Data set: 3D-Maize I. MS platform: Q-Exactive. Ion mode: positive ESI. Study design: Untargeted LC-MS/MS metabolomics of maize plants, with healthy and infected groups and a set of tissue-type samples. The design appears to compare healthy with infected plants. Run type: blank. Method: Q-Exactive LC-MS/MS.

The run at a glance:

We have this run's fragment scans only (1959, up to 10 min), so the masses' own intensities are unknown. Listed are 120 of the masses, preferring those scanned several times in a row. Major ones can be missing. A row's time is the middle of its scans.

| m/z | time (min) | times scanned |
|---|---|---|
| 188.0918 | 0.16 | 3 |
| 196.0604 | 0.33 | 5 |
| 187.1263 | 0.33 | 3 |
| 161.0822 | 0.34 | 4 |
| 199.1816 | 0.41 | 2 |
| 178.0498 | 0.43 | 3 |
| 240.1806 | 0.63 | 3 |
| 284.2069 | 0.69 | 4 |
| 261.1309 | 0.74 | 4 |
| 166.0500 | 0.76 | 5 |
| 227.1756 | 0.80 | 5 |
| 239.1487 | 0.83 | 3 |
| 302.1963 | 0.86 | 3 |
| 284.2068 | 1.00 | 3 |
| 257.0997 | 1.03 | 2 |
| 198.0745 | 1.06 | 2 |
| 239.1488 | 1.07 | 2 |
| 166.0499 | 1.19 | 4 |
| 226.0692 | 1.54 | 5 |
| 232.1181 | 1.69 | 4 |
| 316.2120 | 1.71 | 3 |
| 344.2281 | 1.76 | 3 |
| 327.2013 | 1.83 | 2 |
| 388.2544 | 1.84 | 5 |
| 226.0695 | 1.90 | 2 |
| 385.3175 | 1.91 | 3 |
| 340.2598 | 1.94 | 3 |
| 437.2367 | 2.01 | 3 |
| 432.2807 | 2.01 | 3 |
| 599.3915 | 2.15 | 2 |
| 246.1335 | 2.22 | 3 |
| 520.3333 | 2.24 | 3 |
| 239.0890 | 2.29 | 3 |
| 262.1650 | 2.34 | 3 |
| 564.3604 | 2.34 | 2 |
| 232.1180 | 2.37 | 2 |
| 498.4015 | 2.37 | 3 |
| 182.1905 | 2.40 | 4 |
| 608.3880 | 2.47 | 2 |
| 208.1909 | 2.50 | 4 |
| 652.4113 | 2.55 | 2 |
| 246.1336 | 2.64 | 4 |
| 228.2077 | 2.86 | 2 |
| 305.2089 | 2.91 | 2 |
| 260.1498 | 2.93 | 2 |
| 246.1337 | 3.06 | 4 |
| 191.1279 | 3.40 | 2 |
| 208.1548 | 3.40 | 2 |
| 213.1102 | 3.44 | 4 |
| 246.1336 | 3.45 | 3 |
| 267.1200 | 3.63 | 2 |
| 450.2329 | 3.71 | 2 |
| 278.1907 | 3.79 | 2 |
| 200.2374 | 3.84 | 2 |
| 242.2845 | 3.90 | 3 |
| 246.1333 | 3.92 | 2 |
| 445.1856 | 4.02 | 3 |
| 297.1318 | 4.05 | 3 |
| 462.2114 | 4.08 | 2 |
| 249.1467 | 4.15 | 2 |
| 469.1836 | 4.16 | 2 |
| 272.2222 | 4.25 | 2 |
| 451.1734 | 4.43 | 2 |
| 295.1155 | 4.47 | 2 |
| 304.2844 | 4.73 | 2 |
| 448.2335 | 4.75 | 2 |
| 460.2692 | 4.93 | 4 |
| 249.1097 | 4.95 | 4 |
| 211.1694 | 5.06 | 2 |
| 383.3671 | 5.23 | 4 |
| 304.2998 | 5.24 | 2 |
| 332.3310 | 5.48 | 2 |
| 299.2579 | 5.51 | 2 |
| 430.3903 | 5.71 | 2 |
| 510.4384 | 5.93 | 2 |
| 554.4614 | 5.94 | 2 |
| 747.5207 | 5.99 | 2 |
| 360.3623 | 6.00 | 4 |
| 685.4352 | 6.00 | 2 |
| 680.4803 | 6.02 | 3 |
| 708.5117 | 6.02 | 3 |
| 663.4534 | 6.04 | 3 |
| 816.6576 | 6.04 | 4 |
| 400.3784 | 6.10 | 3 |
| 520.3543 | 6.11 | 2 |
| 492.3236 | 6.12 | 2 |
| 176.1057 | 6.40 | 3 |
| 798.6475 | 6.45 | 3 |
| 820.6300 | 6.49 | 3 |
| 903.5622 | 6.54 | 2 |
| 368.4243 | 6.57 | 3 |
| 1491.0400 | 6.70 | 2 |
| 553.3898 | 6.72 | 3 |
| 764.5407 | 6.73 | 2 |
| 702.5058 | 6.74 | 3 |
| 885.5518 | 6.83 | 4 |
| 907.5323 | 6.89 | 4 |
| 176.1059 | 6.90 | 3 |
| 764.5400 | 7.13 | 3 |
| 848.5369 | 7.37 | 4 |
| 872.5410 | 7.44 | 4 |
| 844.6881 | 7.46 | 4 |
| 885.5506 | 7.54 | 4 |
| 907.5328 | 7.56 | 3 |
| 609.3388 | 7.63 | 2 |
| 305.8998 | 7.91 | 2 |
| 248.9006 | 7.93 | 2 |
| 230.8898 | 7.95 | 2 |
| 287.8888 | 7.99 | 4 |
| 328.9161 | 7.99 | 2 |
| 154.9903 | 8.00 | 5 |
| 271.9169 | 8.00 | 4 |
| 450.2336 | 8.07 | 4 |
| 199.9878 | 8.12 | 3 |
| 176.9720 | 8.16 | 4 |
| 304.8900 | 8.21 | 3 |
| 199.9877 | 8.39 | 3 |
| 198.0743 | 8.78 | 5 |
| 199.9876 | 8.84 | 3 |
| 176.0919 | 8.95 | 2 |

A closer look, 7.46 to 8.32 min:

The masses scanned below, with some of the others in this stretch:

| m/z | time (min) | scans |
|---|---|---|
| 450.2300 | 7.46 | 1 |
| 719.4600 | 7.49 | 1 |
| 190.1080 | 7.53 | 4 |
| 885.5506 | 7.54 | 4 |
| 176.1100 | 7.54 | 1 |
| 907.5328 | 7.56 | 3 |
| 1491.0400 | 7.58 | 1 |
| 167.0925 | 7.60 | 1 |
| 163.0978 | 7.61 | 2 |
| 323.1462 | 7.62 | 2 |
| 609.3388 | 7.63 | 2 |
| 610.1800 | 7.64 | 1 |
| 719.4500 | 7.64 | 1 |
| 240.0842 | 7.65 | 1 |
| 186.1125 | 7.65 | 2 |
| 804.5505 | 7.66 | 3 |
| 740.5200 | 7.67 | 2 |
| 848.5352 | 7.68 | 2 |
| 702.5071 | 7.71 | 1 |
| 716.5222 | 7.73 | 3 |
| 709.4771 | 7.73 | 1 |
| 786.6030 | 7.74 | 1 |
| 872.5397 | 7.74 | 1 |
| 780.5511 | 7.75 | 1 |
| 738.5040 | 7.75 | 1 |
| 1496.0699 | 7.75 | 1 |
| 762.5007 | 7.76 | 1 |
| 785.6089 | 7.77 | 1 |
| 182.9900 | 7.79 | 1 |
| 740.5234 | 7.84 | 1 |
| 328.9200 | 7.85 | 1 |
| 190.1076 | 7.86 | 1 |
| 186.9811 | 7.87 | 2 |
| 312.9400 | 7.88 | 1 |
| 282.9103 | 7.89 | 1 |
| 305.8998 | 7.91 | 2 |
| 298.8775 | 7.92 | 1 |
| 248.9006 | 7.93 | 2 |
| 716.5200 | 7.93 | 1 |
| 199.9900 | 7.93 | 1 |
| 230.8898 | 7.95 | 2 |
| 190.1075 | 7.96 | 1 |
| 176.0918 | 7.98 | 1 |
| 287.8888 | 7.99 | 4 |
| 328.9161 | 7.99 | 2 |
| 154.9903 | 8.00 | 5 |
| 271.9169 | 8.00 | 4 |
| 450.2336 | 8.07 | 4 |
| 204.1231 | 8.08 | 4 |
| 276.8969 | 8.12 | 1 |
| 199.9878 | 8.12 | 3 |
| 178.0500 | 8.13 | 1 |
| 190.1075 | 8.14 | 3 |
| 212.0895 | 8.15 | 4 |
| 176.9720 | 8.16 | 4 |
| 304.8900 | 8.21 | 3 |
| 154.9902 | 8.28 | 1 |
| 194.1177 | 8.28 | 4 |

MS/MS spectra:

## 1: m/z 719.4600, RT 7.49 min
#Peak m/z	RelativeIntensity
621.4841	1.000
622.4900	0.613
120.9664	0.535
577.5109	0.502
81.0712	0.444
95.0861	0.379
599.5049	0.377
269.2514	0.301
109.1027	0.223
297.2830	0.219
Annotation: Composition C39H69NaO8P+; not identified further. This ion alone may not settle the call. Confidence 0.92.
Annotated peaks:
81.0712 C6H9+
95.0861 C7H11+
109.1027 C8H13+
599.5049 C37H68NaO4+
621.4841 C39H66NaO4+ loss of H3PO4

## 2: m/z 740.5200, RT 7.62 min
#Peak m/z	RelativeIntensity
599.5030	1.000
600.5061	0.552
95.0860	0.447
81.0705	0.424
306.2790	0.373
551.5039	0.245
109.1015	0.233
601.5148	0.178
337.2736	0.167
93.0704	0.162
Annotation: phosphatidylethanolamine; PE 36:4; C41H74NO8P; [M+H]+.
Annotated peaks:
81.0705 C6H9+
93.0704 C7H9+
95.0860 C7H11+
109.1015 C8H13+
306.2790 C20H36NO+
337.2736 C21H37O3+
551.5039 C35H67O4+
599.5030 C39H67O4+

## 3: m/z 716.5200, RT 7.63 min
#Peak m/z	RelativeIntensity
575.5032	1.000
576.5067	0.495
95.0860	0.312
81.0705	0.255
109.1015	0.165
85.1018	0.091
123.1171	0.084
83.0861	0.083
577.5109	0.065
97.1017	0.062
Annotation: Level 3: PE 34:2 | C39H74NO8P | [M+H]+.
Annotated peaks:
81.0705 C6H9+
83.0861 C6H11+
85.1018 C6H13+
95.0860 C7H11+
97.1017 C7H13+
109.1015 C8H13+
123.1171 C9H15+
575.5032 C37H67O4+

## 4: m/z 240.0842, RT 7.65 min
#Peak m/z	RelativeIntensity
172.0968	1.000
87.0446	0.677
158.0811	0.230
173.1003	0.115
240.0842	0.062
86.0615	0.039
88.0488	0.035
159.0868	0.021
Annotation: Likely formula C9H15NO5 ([M+Na]+, ion C9H15NNaO5+). Confidence 0.91. Class: Carboxylic acids and derivatives. This ion alone may not settle the call.
Annotated peaks:
87.0446 C4H7O2+
158.0811 C7H12NO3+ loss of C2H3NaO2
172.0968 C8H14NO3+ loss of CHNaO2
240.0842 precursor

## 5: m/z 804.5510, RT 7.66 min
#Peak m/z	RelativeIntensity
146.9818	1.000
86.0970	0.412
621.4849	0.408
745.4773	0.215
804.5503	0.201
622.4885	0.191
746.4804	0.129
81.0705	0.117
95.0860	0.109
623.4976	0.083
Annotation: Composition C44H80NNaO8P+; not identified further. Confidence 1.00. Class: Glycerophospholipids.
Annotated peaks:
81.0705 C6H9+
86.0970 C5H12N+
95.0860 C7H11+
146.9818 C2H5NaO4P+
745.4773 C41H71NaO8P+ loss of C3H9N
746.4804 C40H70NNaO8P+ loss of C4H10
804.5503 precursor

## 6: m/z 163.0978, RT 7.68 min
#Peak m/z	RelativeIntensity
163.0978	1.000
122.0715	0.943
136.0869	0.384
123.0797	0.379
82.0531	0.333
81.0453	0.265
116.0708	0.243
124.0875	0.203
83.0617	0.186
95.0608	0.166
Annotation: Composition C8H11N4+; not identified further. Confidence 1.00.
Annotated peaks:
81.0453 C4H5N2+ loss of C4H6N2
83.0617 C4H7N2+ loss of C4H4N2
95.0608 C5H7N2+ loss of C3H4N2
122.0715 C6H8N3+ loss of C2H3N
124.0875 C6H10N3+ loss of C2HN
136.0869 C7H10N3+ loss of HCN
163.0978 precursor

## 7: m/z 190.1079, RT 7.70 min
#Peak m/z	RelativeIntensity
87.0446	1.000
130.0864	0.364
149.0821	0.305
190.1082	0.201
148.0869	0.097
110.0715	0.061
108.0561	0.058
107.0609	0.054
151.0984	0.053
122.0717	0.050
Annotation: Composition C8H16NO4+; not identified further. Confidence 0.91.
Annotated peaks:
87.0446 C4H7O2+
130.0864 C6H12NO2+ loss of C2H4O2
149.0821 C6H13O4+ loss of C2H3N
151.0984 C6H15O4+ loss of C2HN
190.1082 precursor

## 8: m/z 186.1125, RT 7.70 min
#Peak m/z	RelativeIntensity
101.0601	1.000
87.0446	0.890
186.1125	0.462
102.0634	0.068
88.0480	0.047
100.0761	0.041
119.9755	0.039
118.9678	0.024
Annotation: Composition C9H16NO3+; not identified further. Confidence 0.99.
Annotated peaks:
87.0446 C4H7O2+ loss of C5H9NO
100.0761 C5H10NO+ loss of C4H6O2
101.0601 C5H9O2+ loss of C4H7NO
186.1125 precursor

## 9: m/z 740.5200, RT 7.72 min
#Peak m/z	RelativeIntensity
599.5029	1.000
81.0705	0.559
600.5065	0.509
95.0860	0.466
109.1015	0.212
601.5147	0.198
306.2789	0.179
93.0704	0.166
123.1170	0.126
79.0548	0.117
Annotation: phosphatidylethanolamine; PE 36:4; C41H74NO8P; [M+H]+.
Annotated peaks:
79.0548 C6H7+
81.0705 C6H9+
93.0704 C7H9+
95.0860 C7H11+
109.1015 C8H13+
123.1170 C9H15+
306.2789 C20H36NO+
599.5029 C39H67O4+

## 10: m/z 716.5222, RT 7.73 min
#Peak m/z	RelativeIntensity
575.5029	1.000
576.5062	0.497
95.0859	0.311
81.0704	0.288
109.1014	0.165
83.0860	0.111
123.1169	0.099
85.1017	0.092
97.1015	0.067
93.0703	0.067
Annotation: Fragments are those of a phosphatidylethanolamine. Mass fits PE 34:2, C39H74NO8P, as [M+H]+.
Annotated peaks:
81.0704 C6H9+
83.0860 C6H11+
85.1017 C6H13+
93.0703 C7H9+
95.0859 C7H11+
97.1015 C7H13+
109.1014 C8H13+
123.1169 C9H15+
575.5029 C37H67O4+

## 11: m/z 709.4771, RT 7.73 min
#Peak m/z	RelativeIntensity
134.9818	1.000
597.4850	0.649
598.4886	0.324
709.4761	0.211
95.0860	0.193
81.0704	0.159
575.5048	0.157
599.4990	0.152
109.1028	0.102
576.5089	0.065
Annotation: Likely formula C38H71O8P ([M+Na]+, ion C38H71NaO8P+). Confidence 0.96. Class: Glycerophospholipids.
Annotated peaks:
81.0704 C6H9+
95.0860 C7H11+
109.1028 C8H13+
134.9818 CH5NaO4P+
709.4761 precursor

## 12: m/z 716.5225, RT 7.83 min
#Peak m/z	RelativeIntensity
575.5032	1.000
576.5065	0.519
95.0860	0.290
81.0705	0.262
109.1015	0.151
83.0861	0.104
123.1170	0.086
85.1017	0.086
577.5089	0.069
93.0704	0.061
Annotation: Lipid: PE 34:2 (C39H74NO8P, [M+H]+).
Annotated peaks:
81.0705 C6H9+
83.0861 C6H11+
85.1017 C6H13+
93.0704 C7H9+
95.0860 C7H11+
109.1015 C8H13+
123.1170 C9H15+
575.5032 C37H67O4+

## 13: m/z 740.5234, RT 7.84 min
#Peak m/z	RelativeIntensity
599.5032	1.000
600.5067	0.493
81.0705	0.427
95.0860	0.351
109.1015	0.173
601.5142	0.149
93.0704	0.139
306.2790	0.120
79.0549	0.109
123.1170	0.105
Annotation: PE 36:4, C41H74NO8P, [M+H]+; phosphatidylethanolamine by its class-specific fragments. Only the total of carbons and double bonds is known.
Annotated peaks:
79.0549 C6H7+
81.0705 C6H9+
93.0704 C7H9+
95.0860 C7H11+
109.1015 C8H13+
123.1170 C9H15+
306.2790 C20H36NO+
599.5032 C39H67O4+

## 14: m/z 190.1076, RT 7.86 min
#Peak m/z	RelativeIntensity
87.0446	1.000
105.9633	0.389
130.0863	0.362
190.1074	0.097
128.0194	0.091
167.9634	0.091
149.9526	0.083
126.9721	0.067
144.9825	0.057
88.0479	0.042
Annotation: Composition C8H16NO4+; not identified further. Confidence 0.99. Class: Carboxylic acids and derivatives.
Annotated peaks:
87.0446 C4H7O2+
130.0863 C6H12NO2+ loss of C2H4O2
190.1074 precursor

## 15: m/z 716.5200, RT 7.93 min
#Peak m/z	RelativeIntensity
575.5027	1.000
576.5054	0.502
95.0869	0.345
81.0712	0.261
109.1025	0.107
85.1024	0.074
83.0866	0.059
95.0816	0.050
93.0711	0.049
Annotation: [M+H]+ of PE 34:2, C39H74NO8P (rule-based lipid annotation).
Annotated peaks:
81.0712 C6H9+
83.0866 C6H11+
85.1024 C6H13+
93.0711 C7H9+
95.0869 C7H11+
109.1025 C8H13+
575.5027 C37H67O4+

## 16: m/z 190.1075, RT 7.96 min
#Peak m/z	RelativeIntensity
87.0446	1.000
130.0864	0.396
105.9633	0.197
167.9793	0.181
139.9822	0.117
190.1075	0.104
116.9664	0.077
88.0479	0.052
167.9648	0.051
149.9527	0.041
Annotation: Composition C8H16NO4+; not identified further. Confidence 1.00. Class: Carboxylic acids and derivatives.
Annotated peaks:
87.0446 C4H7O2+
130.0864 C6H12NO2+ loss of C2H4O2
190.1075 precursor

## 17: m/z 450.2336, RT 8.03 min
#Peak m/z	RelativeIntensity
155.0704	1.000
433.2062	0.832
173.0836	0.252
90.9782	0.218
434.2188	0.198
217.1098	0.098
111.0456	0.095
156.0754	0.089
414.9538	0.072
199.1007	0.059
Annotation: Composition C20H36NO10+; not identified further. Confidence 0.99.
Annotated peaks:
111.0456 C6H7O2+
155.0704 C8H11O3+
217.1098 C10H17O5+
433.2062 C20H33O10+ loss of NH3

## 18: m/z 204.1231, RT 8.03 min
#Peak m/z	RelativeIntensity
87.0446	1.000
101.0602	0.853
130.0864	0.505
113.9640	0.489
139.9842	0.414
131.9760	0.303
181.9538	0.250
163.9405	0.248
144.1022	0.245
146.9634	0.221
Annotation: Composition C9H18NO4+; not identified further. Confidence 0.99.
Annotated peaks:
87.0446 C4H7O2+
101.0602 C5H9O2+
130.0864 C6H12NO2+ loss of C3H6O2
144.1022 C7H14NO2+ loss of C2H4O2

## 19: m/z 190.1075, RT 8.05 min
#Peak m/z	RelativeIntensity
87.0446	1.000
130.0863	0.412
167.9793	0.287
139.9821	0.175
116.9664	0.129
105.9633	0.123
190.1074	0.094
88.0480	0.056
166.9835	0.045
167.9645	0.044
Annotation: Composition C8H16NO4+; not identified further. Confidence 1.00. Class: Carboxylic acids and derivatives.
Annotated peaks:
87.0446 C4H7O2+
130.0863 C6H12NO2+ loss of C2H4O2
190.1074 precursor

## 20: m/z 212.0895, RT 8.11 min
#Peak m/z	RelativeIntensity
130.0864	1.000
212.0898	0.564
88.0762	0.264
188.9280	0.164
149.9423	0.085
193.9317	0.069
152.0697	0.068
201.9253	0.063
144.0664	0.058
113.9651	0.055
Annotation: Likely formula C8H15NO4 ([M+Na]+, ion C8H15NNaO4+). Confidence 0.91.
Annotated peaks:
88.0762 C4H10NO+
130.0864 C6H12NO2+ loss of C2H3NaO2
144.0664 C6H10NO3+ loss of C2H5NaO
152.0697 C6H11NNaO2+ loss of C2H4O2
212.0898 precursor
Ranked candidates for C8H15NO4 [M+Na]+:
CC(=O)OCCN(CCO)C(C)=O (in silico): 0.20
2-(2-acetyloxyethylamino)ethyl acetate, CC(=O)OCCNCCOC(C)=O: 0.04
none of these: 0.76

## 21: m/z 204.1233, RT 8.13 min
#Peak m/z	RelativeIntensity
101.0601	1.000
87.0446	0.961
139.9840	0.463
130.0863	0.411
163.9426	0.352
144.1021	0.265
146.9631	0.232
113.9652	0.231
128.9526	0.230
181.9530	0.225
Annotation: Composition C9H18NO4+; not identified further. Confidence 0.99. Class: Carboxylic acids and derivatives.
Annotated peaks:
87.0446 C4H7O2+
101.0601 C5H9O2+
130.0863 C6H12NO2+ loss of C3H6O2
144.1021 C7H14NO2+ loss of C2H4O2

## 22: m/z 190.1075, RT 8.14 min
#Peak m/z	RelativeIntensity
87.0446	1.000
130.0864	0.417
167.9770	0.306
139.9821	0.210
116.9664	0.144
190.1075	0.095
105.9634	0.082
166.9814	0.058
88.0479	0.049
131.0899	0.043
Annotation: Composition C8H16NO4+; not identified further. Confidence 1.00.
Annotated peaks:
87.0446 C4H7O2+
130.0864 C6H12NO2+ loss of C2H4O2
190.1075 precursor

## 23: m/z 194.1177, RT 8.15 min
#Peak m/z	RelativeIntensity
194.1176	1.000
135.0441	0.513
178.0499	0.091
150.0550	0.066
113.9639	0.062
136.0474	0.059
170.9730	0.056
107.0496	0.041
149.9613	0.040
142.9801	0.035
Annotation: Composition C11H16NO2+; not identified further. Confidence 0.98.
Annotated peaks:
107.0496 C7H7O+ loss of C4H9NO
135.0441 C8H7O2+ loss of C3H9N
150.0550 C8H8NO2+ loss of C3H8
194.1176 precursor

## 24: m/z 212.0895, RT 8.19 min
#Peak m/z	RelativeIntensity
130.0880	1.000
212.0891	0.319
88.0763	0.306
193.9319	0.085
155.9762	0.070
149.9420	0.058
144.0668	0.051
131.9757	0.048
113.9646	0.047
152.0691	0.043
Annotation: Likely formula C8H15NO4 ([M+Na]+, ion C8H15NNaO4+). Confidence 0.93. Class: Carboxylic acids and derivatives.
Annotated peaks:
88.0763 C4H10NO+
130.0880 C6H12NO2+ loss of C2H3NaO2
144.0668 C6H10NO3+ loss of C2H5NaO
152.0691 C6H11NNaO2+ loss of C2H4O2
212.0891 precursor
Ranked candidates for C8H15NO4 [M+Na]+:
CC(=O)OCCN(CCO)C(C)=O (in silico): 0.20
2-(2-acetyloxyethylamino)ethyl acetate, CC(=O)OCCNCCOC(C)=O: 0.04
none of these: 0.76

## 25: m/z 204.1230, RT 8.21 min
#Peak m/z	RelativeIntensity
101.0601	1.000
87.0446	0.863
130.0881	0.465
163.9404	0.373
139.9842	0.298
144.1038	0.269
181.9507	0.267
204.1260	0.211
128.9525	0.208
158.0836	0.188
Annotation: Composition C9H18NO4+; not identified further. Confidence 0.99. Class: Carboxylic acids and derivatives.
Annotated peaks:
87.0446 C4H7O2+
101.0601 C5H9O2+
130.0881 C6H12NO2+ loss of C3H6O2
144.1038 C7H14NO2+ loss of C2H4O2
204.1260 precursor

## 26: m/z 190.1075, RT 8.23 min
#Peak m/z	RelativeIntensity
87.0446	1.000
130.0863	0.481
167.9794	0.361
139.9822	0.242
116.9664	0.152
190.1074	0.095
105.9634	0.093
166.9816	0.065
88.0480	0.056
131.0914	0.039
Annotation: Composition C8H16NO4+; not identified further. Confidence 1.00. Class: Carboxylic acids and derivatives.
Annotated peaks:
87.0446 C4H7O2+
130.0863 C6H12NO2+ loss of C2H4O2
190.1074 precursor

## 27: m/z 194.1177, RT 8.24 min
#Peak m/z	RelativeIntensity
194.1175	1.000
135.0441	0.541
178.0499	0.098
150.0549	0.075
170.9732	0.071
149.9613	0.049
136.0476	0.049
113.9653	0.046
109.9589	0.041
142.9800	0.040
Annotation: Composition C11H16NO2+; not identified further. Confidence 0.98.
Annotated peaks:
135.0441 C8H7O2+ loss of C3H9N
150.0549 C8H8NO2+ loss of C3H8
194.1175 precursor

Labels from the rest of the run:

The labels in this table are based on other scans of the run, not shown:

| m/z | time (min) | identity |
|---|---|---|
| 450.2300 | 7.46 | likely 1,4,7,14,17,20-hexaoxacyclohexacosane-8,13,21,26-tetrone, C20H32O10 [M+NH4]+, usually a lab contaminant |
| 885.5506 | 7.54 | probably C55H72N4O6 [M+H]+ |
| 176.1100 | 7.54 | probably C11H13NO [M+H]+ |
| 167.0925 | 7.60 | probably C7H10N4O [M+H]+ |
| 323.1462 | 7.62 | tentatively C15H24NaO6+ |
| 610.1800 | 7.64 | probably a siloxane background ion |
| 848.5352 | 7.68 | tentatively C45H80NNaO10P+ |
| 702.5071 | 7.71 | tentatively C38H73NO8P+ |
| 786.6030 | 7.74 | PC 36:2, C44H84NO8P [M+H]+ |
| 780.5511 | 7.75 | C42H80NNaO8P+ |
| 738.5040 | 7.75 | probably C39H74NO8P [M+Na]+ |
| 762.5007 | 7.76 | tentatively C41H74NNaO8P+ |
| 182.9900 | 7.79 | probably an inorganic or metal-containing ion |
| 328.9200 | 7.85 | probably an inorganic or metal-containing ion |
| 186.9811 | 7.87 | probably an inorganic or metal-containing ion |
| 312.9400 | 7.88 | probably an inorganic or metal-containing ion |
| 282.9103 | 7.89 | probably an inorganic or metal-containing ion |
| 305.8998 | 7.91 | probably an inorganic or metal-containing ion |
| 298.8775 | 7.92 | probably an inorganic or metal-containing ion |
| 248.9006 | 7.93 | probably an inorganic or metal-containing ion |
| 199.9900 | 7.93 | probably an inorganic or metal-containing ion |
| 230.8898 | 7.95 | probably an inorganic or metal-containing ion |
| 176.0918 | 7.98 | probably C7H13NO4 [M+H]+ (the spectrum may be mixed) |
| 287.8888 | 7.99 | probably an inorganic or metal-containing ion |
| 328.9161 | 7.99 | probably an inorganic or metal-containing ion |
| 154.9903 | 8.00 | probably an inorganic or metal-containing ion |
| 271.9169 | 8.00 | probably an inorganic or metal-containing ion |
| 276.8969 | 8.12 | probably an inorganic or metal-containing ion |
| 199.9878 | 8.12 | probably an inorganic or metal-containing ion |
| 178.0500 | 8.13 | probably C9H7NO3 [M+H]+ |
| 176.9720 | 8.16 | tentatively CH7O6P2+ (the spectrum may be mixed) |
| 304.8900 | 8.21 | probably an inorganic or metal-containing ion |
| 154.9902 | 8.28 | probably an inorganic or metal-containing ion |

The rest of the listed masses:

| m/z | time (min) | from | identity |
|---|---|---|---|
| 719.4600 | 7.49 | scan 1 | probably C39H69NaO8P+ |
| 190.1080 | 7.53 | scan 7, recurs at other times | C8H16NO4+ (perhaps background, or a peak's tail) |
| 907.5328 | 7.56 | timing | probably [M+Na]+ of the molecule that gives 885.5506 (C55H72N4O6) |
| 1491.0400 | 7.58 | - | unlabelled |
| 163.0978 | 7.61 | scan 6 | C8H11N4+ |
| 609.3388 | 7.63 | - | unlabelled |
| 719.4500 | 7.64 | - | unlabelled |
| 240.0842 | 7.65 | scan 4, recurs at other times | probably C9H15NO5 [M+Na]+ (perhaps background, or a peak's tail) |
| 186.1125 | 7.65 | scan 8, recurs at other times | C9H16NO3+ (perhaps background, or a peak's tail) |
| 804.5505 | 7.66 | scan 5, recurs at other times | C44H80NNaO8P+ (perhaps background, or a peak's tail) |
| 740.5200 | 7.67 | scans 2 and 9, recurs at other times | PE 36:4, C41H74NO8P [M+H]+ (perhaps background, or a peak's tail) |
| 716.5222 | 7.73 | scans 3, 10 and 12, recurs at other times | PE 34:2, C39H74NO8P [M+H]+ (perhaps background, or a peak's tail) |
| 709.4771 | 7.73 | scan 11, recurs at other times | probably C38H71O8P [M+Na]+ (perhaps background, or a peak's tail) |
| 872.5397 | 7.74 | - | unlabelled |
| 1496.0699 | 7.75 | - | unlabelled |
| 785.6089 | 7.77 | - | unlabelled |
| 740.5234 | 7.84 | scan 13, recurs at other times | PE 36:4, C41H74NO8P [M+H]+ (perhaps background, or a peak's tail) |
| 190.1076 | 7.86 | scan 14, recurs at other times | C8H16NO4+ (perhaps background, or a peak's tail) |
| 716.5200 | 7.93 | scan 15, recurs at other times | PE 34:2, C39H74NO8P [M+H]+ (perhaps background, or a peak's tail) |
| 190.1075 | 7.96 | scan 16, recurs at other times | C8H16NO4+ (perhaps background, or a peak's tail) |
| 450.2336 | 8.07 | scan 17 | C20H36NO10+ |
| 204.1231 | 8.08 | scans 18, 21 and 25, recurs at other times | C9H18NO4+ (perhaps background, or a peak's tail) |
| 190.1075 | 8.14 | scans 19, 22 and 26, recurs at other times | C8H16NO4+ (perhaps background, or a peak's tail) |
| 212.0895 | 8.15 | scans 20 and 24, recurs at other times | probably C8H15NO4 [M+Na]+ (perhaps background, or a peak's tail) |
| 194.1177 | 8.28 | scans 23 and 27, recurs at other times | C11H16NO2+ (perhaps background, or a peak's tail) |

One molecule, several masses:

- At 7.54 min, 2 masses probably come from one molecule, C55H72N4O6: 885.5506 [M+H]+ and 907.5328 [M+Na]+.